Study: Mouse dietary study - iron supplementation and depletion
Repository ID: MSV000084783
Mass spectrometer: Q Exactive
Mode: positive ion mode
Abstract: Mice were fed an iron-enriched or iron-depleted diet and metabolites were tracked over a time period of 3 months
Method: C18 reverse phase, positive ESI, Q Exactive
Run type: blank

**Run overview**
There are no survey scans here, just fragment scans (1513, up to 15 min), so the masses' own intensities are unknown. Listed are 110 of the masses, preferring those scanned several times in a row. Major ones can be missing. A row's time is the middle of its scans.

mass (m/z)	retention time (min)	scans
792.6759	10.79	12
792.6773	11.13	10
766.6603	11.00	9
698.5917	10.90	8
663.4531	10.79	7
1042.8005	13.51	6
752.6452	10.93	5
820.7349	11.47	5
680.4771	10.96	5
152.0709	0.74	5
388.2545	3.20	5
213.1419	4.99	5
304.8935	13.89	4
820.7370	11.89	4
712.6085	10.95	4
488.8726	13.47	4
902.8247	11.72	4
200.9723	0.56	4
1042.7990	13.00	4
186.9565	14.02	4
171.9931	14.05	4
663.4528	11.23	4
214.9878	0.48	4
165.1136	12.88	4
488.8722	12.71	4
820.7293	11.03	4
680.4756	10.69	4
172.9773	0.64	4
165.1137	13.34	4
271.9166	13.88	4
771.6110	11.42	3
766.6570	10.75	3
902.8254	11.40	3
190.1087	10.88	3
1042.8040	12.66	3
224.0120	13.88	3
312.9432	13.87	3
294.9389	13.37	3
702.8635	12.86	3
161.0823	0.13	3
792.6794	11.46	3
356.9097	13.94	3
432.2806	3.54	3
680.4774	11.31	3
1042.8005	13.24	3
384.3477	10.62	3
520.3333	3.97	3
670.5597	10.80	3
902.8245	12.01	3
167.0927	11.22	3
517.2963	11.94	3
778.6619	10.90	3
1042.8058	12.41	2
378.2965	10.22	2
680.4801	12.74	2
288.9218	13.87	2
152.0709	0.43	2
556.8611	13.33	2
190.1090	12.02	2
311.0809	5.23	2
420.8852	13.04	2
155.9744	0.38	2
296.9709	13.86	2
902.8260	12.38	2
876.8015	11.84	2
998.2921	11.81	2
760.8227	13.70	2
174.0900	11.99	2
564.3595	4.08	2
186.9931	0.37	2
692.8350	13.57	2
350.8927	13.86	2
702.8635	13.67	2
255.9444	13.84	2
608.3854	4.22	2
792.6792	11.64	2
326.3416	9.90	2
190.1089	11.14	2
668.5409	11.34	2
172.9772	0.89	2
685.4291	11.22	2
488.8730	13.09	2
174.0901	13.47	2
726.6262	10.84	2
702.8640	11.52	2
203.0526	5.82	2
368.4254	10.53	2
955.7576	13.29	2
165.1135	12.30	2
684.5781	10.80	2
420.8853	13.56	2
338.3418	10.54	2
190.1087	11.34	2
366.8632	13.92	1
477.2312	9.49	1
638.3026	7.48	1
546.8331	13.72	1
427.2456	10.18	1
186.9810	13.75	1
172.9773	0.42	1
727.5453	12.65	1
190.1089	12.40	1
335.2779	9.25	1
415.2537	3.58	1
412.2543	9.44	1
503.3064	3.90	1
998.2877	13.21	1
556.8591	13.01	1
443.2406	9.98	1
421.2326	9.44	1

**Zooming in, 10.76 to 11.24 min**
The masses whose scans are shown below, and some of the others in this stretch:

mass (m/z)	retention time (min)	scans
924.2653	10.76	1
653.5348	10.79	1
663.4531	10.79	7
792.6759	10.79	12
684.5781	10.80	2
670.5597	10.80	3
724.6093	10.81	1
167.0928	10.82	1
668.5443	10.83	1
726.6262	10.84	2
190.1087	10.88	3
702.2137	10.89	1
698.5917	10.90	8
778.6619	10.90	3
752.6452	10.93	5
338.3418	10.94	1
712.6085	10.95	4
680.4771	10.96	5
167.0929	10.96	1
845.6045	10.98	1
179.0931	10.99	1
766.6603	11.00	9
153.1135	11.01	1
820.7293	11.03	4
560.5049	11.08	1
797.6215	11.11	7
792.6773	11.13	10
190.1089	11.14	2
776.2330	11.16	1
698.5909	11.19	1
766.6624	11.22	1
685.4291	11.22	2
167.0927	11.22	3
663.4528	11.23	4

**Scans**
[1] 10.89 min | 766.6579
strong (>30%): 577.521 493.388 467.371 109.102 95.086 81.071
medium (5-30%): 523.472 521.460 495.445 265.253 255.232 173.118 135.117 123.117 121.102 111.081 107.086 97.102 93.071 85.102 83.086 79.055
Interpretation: Ion formula C46H88NO7+; adduct and structure open. Confidence 0.96. Class: Glycerolipids.
Fragment ions:
- 577.521 = C37H69O4+
- 523.472 = C33H63O4+
- 521.460 = C33H61O4+
- 265.253 = C18H33O+
- 255.232 = C16H31O2+
- 173.118 = C9H17O3+
- 135.117 = C10H15+
- 123.117 = C9H15+
- 121.102 = C9H13+
- 111.081 = C7H11O+
- 109.102 = C8H13+
- 107.086 = C8H11+
- 97.102 = C7H13+
- 95.086 = C7H11+
- 93.071 = C7H9+
- 85.102 = C6H13+
- 83.086 = C6H11+
- 81.071 = C6H9+
- 79.055 = C6H7+

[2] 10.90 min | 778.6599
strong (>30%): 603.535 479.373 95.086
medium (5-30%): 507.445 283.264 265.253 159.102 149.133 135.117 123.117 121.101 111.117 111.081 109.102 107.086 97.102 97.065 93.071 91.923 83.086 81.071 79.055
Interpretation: Tentative composition C47H88NO7+.
Fragment ions:
- 603.535 = C39H71O4+
- 507.445 = C32H59O4+
- 479.373 = C29H51O5+
- 283.264 = C18H35O2+
- 265.253 = C18H33O+
- 159.102 = C8H15O3+
- 149.133 = C11H17+
- 135.117 = C10H15+
- 123.117 = C9H15+
- 121.101 = C9H13+
- 111.117 = C8H15+
- 111.081 = C7H11O+
- 109.102 = C8H13+
- 107.086 = C8H11+
- 97.102 = C7H13+
- 97.065 = C6H9O+
- 95.086 = C7H11+
- 93.071 = C7H9+
- 83.086 = C6H11+
- 81.071 = C6H9+
- 79.055 = C6H7+

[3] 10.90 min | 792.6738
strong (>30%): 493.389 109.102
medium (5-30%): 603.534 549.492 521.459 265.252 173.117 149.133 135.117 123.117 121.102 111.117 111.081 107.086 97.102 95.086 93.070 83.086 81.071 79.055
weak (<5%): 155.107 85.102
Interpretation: Tentative composition C48H90NO7+.
Fragment ions:
- 603.534 = C39H71O4+
- 549.492 = C35H65O4+
- 521.459 = C33H61O4+
- 493.389 = C30H53O5+
- 173.117 = C9H17O3+
- 149.133 = C11H17+
- 135.117 = C10H15+
- 123.117 = C9H15+
- 121.102 = C9H13+
- 111.117 = C8H15+
- 111.081 = C7H11O+
- 109.102 = C8H13+
- 107.086 = C8H11+
- 97.102 = C7H13+
- 95.086 = C7H11+
- 93.070 = C7H9+
- 85.102 = C6H13+
- 83.086 = C6H11+
- 81.071 = C6H9+
- 79.055 = C6H7+

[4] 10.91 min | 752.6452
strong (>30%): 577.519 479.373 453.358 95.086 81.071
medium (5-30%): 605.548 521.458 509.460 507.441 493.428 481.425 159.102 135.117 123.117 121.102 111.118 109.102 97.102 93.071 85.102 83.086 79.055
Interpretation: Tentative composition C45H86NO7+.
Fragment ions:
- 577.519 = C37H69O4+
- 521.458 = C33H61O4+
- 509.460 = C32H61O4+
- 507.441 = C32H59O4+
- 493.428 = C31H57O4+
- 479.373 = C29H51O5+
- 453.358 = C27H49O5+
- 159.102 = C8H15O3+
- 135.117 = C10H15+
- 123.117 = C9H15+
- 121.102 = C9H13+
- 111.118 = C8H15+
- 109.102 = C8H13+
- 97.102 = C7H13+
- 95.086 = C7H11+
- 93.071 = C7H9+
- 85.102 = C6H13+
- 83.086 = C6H11+
- 81.071 = C6H9+
- 79.055 = C6H7+

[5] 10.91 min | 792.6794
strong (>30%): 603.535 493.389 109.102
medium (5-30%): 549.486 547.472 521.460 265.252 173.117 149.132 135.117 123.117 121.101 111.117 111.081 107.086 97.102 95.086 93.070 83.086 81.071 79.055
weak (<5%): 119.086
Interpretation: By mass alone: 149.132 C11H17+, 135.117 C10H15+, 123.117 C9H15+, 121.101 C9H13+, 111.117 C8H15+, 111.081 C7H11O+, 109.102 C8H13+, 107.086 C8H11+, 97.102 C7H13+, 95.086 C7H11+, 93.070 C7H9+, 83.086 C6H11+, 81.071 C6H9+, 79.055 C6H7+. Formula: undetermined. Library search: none.

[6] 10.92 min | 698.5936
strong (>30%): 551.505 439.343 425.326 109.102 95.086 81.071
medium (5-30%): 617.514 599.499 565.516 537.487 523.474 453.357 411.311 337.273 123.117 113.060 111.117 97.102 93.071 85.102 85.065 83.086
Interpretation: Ion C41H80NO7+, likely [M+NH4]+ of C41H76O7; structure open. Confidence 0.91. Class: Glycerolipids.
Fragment ions:
- 617.514 = C39H69O5+
- 551.505 = C35H67O4+
- 523.474 = C33H63O4+
- 453.357 = C27H49O5+
- 439.343 = C26H47O5+
- 425.326 = C25H45O5+
- 411.311 = C24H43O5+
- 123.117 = C9H15+
- 113.060 = C6H9O2+
- 111.117 = C8H15+
- 109.102 = C8H13+
- 97.102 = C7H13+
- 95.086 = C7H11+
- 93.071 = C7H9+
- 85.102 = C6H13+
- 85.065 = C5H9O+
- 83.086 = C6H11+
- 81.071 = C6H9+

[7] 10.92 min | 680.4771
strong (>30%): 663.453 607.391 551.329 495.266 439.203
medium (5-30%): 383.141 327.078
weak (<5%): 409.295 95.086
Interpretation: [M+NH4]+ of C42H63O4P, probably Tris(2,4-di-tert-butylphenyl)phosphate, CC(C)(C)c1ccc(OP(=O)(Oc2ccc(C(C)(C)C)cc2C(C)(C)C)Oc2ccc(C(C)(C)C)cc2C(C)(C)C)c(C(C)(C)C)c1. Confidence 0.83.
Fragment ions:
- 663.453 = C42H64O4P+ (loss of NH3)
- 607.391 = C38H56O4P+ (loss of C4H11N)
- 551.329 = C34H48O4P+
- 495.266 = C30H40O4P+
- 439.203 = C26H32O4P+
- 383.141 = C22H24O4P+
- 327.078 = C18H16O4P+
Possible structures for C42H63O4P [M+NH4]+ (probability):
- Tris(2,4-di-tert-butylphenyl)phosphate, CC(C)(C)c1ccc(OP(=O)(Oc2ccc(C(C)(C)C)cc2C(C)(C)C)Oc2ccc(C(C)(C)C)cc2C(C)(C)C)c(C(C)(C)C)c1 (83%)
- not listed (17%)

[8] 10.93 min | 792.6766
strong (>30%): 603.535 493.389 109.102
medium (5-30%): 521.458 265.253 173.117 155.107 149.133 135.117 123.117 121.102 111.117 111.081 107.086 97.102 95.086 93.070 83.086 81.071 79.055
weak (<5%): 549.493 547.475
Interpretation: By mass alone: 149.133 C11H17+, 135.117 C10H15+, 123.117 C9H15+, 121.102 C9H13+, 111.117 C8H15+, 111.081 C7H11O+, 109.102 C8H13+, 107.086 C8H11+, 97.102 C7H13+, 95.086 C7H11+, 93.070 C7H9+, 83.086 C6H11+, 81.071 C6H9+, 79.055 C6H7+. Formula: undetermined. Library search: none.

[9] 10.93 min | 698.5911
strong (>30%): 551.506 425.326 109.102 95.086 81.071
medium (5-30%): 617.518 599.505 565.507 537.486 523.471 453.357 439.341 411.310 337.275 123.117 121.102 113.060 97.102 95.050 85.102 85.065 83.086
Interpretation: Ion C41H80NO7+, likely [M+NH4]+ of C41H76O7; structure open. Confidence 0.90.
Fragment ions:
- 617.518 = C39H69O5+
- 599.505 = C39H67O4+
- 551.506 = C35H67O4+
- 453.357 = C27H49O5+
- 425.326 = C25H45O5+
- 411.310 = C24H43O5+
- 337.275 = C21H37O3+
- 123.117 = C9H15+
- 121.102 = C9H13+
- 113.060 = C6H9O2+
- 109.102 = C8H13+
- 97.102 = C7H13+
- 95.086 = C7H11+
- 95.050 = C6H7O+
- 85.102 = C6H13+
- 85.065 = C5H9O+
- 83.086 = C6H11+
- 81.071 = C6H9+

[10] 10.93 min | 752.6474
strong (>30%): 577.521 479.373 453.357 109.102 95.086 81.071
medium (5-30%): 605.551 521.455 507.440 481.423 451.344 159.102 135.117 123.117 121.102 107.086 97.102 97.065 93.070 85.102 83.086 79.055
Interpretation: By mass alone: 135.117 C10H15+, 123.117 C9H15+, 121.102 C9H13+, 109.102 C8H13+, 107.086 C8H11+, 97.102 C7H13+, 97.065 C6H9O+, 95.086 C7H11+, 93.070 C7H9+, 85.102 C6H13+, 83.086 C6H11+, 81.071 C6H9+, 79.055 C6H7+. Formula: undetermined. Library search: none.

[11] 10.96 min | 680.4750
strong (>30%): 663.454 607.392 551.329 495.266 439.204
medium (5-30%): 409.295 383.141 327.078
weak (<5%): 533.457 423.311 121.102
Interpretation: Tentative composition C36H67NNaO9+. Another ion of the same compound would help confirm this. Some main peaks are unassigned, so the spectrum may be mixed.

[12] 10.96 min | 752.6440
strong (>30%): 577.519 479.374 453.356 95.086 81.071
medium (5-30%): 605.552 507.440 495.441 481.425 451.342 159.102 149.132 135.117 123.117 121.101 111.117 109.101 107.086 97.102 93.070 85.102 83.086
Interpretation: Tentative composition C45H86NO7+.
Fragment ions:
- 605.552 = C39H73O4+
- 577.519 = C37H69O4+
- 507.440 = C32H59O4+
- 495.441 = C31H59O4+
- 481.425 = C30H57O4+
- 479.374 = C29H51O5+
- 451.342 = C27H47O5+
- 159.102 = C8H15O3+
- 135.117 = C10H15+
- 123.117 = C9H15+
- 121.101 = C9H13+
- 111.117 = C8H15+
- 109.101 = C8H13+
- 107.086 = C8H11+
- 97.102 = C7H13+
- 95.086 = C7H11+
- 93.070 = C7H9+
- 85.102 = C6H13+
- 83.086 = C6H11+
- 81.071 = C6H9+

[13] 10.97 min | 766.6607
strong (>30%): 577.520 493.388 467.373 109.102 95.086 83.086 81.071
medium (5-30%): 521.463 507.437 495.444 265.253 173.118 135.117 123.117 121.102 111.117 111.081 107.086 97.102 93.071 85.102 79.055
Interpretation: Ion formula C46H88NO7+; adduct and structure open. Confidence 0.96.
Fragment ions:
- 577.520 = C37H69O4+
- 495.444 = C31H59O4+
- 467.373 = C28H51O5+
- 265.253 = C18H33O+
- 173.118 = C9H17O3+
- 135.117 = C10H15+
- 123.117 = C9H15+
- 121.102 = C9H13+
- 111.117 = C8H15+
- 111.081 = C7H11O+
- 109.102 = C8H13+
- 107.086 = C8H11+
- 97.102 = C7H13+
- 95.086 = C7H11+
- 93.071 = C7H9+
- 85.102 = C6H13+
- 83.086 = C6H11+
- 81.071 = C6H9+
- 79.055 = C6H7+

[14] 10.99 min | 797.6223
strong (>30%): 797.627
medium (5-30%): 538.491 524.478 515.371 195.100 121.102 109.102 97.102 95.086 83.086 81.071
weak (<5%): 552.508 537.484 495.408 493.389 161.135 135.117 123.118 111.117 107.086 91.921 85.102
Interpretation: Tentative composition C48H86NaO7+.
Fragment ions:
- 797.627 = C48H86NaO7+ (precursor)
- 515.371 = C30H52NaO5+
- 495.408 = C30H55O5+
- 195.100 = C9H16NaO3+
- 135.117 = C10H15+
- 123.118 = C9H15+
- 121.102 = C9H13+
- 111.117 = C8H15+
- 109.102 = C8H13+
- 107.086 = C8H11+
- 97.102 = C7H13+
- 95.086 = C7H11+
- 85.102 = C6H13+
- 83.086 = C6H11+
- 81.071 = C6H9+

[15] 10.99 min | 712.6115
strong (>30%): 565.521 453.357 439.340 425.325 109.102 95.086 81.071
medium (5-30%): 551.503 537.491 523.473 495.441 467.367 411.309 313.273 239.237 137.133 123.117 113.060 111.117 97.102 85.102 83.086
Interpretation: Tentative composition C42H82NO7+.
Fragment ions:
- 565.521 = C36H69O4+
- 537.491 = C34H65O4+
- 523.473 = C33H63O4+
- 495.441 = C31H59O4+
- 239.237 = C16H31O+
- 137.133 = C10H17+
- 123.117 = C9H15+
- 113.060 = C6H9O2+
- 111.117 = C8H15+
- 109.102 = C8H13+
- 97.102 = C7H13+
- 95.086 = C7H11+
- 85.102 = C6H13+
- 83.086 = C6H11+
- 81.071 = C6H9+

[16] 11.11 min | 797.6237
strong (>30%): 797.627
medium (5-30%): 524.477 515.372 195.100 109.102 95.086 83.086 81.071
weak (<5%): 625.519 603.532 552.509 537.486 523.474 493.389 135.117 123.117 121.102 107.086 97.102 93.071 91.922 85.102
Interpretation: By mass alone: 135.117 C10H15+, 123.117 C9H15+, 121.102 C9H13+, 109.102 C8H13+, 107.086 C8H11+, 97.102 C7H13+, 95.086 C7H11+, 93.071 C7H9+, 85.102 C6H13+, 83.086 C6H11+, 81.071 C6H9+. Formula: undetermined. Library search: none.

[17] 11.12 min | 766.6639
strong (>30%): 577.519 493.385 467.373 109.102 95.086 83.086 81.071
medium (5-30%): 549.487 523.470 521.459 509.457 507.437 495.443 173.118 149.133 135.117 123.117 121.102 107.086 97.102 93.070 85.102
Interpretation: By mass alone: 149.133 C11H17+, 135.117 C10H15+, 123.117 C9H15+, 121.102 C9H13+, 109.102 C8H13+, 107.086 C8H11+, 97.102 C7H13+, 95.086 C7H11+, 93.070 C7H9+, 85.102 C6H13+, 83.086 C6H11+, 81.071 C6H9+. Formula: undetermined. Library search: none.

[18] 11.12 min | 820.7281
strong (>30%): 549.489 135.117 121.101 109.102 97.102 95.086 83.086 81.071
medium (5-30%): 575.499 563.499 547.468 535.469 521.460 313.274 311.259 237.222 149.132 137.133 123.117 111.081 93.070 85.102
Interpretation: By mass alone: 149.132 C11H17+, 137.133 C10H17+, 135.117 C10H15+, 123.117 C9H15+, 121.101 C9H13+, 111.081 C7H11O+, 109.102 C8H13+, 97.102 C7H13+, 95.086 C7H11+, 93.070 C7H9+, 85.102 C6H13+, 83.086 C6H11+, 81.071 C6H9+. Formula: undetermined. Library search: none.

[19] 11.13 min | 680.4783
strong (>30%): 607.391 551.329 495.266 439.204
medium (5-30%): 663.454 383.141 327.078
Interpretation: [M+NH4]+ of C42H63O4P, probably Tris(2,4-di-tert-butylphenyl)phosphate, CC(C)(C)c1ccc(OP(=O)(Oc2ccc(C(C)(C)C)cc2C(C)(C)C)Oc2ccc(C(C)(C)C)cc2C(C)(C)C)c(C(C)(C)C)c1. Confidence 0.84.
Fragment ions:
- 663.454 = C42H64O4P+ (loss of NH3)
- 607.391 = C38H56O4P+ (loss of C4H11N)
- 551.329 = C34H48O4P+
- 495.266 = C30H40O4P+
- 439.204 = C26H32O4P+
- 383.141 = C22H24O4P+
- 327.078 = C18H16O4P+
Possible structures for C42H63O4P [M+NH4]+ (probability):
- Tris(2,4-di-tert-butylphenyl)phosphate, CC(C)(C)c1ccc(OP(=O)(Oc2ccc(C(C)(C)C)cc2C(C)(C)C)Oc2ccc(C(C)(C)C)cc2C(C)(C)C)c(C(C)(C)C)c1 (84%)
- not listed (16%)

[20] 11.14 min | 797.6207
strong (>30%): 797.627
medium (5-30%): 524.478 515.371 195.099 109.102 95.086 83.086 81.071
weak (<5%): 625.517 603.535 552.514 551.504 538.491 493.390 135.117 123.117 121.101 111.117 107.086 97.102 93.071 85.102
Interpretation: By mass alone: 135.117 C10H15+, 123.117 C9H15+, 121.101 C9H13+, 111.117 C8H15+, 109.102 C8H13+, 107.086 C8H11+, 97.102 C7H13+, 95.086 C7H11+, 93.071 C7H9+, 85.102 C6H13+, 83.086 C6H11+, 81.071 C6H9+. Formula: undetermined. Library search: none.

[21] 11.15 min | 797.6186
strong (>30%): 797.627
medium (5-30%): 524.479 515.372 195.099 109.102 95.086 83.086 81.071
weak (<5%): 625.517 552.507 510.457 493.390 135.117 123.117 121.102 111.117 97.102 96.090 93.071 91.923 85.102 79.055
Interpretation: By mass alone: 135.117 C10H15+, 123.117 C9H15+, 121.102 C9H13+, 111.117 C8H15+, 109.102 C8H13+, 97.102 C7H13+, 95.086 C7H11+, 93.071 C7H9+, 85.102 C6H13+, 83.086 C6H11+, 81.071 C6H9+, 79.055 C6H7+. Formula: undetermined. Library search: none.

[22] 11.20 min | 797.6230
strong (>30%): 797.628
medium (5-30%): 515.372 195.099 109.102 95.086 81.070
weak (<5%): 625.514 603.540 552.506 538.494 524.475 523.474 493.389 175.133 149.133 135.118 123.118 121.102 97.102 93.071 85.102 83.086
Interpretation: By mass alone: 149.133 C11H17+, 135.118 C10H15+, 123.118 C9H15+, 121.102 C9H13+, 109.102 C8H13+, 97.102 C7H13+, 95.086 C7H11+, 93.071 C7H9+, 85.102 C6H13+, 83.086 C6H11+, 81.070 C6H9+. Formula: undetermined. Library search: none.

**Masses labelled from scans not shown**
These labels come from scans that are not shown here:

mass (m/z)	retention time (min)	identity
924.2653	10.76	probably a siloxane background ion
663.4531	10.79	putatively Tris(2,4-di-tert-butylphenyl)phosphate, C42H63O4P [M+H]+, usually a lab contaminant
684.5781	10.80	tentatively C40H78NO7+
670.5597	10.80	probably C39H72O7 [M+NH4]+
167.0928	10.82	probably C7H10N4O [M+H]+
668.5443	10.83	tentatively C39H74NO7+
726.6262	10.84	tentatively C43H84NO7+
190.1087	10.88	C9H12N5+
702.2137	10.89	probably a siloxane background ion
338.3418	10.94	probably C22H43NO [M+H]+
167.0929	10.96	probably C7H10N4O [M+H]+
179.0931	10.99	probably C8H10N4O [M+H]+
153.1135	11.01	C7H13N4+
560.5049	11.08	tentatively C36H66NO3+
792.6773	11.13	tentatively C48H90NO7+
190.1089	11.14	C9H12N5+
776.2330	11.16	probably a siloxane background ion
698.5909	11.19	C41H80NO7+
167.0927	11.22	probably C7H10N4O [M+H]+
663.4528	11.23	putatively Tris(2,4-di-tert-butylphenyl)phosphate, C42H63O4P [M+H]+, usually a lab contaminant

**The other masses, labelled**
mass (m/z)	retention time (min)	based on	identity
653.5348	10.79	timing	probably [M+H]+ of the molecule that gives 670.5597 (C39H72O7)
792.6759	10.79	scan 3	tentatively C48H90NO7+
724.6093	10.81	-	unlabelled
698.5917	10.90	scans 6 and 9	probably C41H76O7 [M+NH4]+
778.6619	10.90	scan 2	tentatively C47H88NO7+
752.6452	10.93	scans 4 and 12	tentatively C45H86NO7+
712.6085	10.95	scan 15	tentatively C42H82NO7+
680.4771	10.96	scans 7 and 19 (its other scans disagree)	likely Tris(2,4-di-tert-butylphenyl)phosphate, C42H63O4P [M+NH4]+, usually a lab contaminant
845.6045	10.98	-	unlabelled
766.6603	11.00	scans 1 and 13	C46H88NO7+
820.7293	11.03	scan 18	unlabelled
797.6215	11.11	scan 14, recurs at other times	tentatively C48H86NaO7+ (perhaps background, or a peak's tail)
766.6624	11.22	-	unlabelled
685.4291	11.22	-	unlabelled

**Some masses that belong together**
- At 10.80 min, 2 masses probably come from one molecule, C39H72O7: 670.5597 [M+NH4]+ and 653.5348 [M+H]+.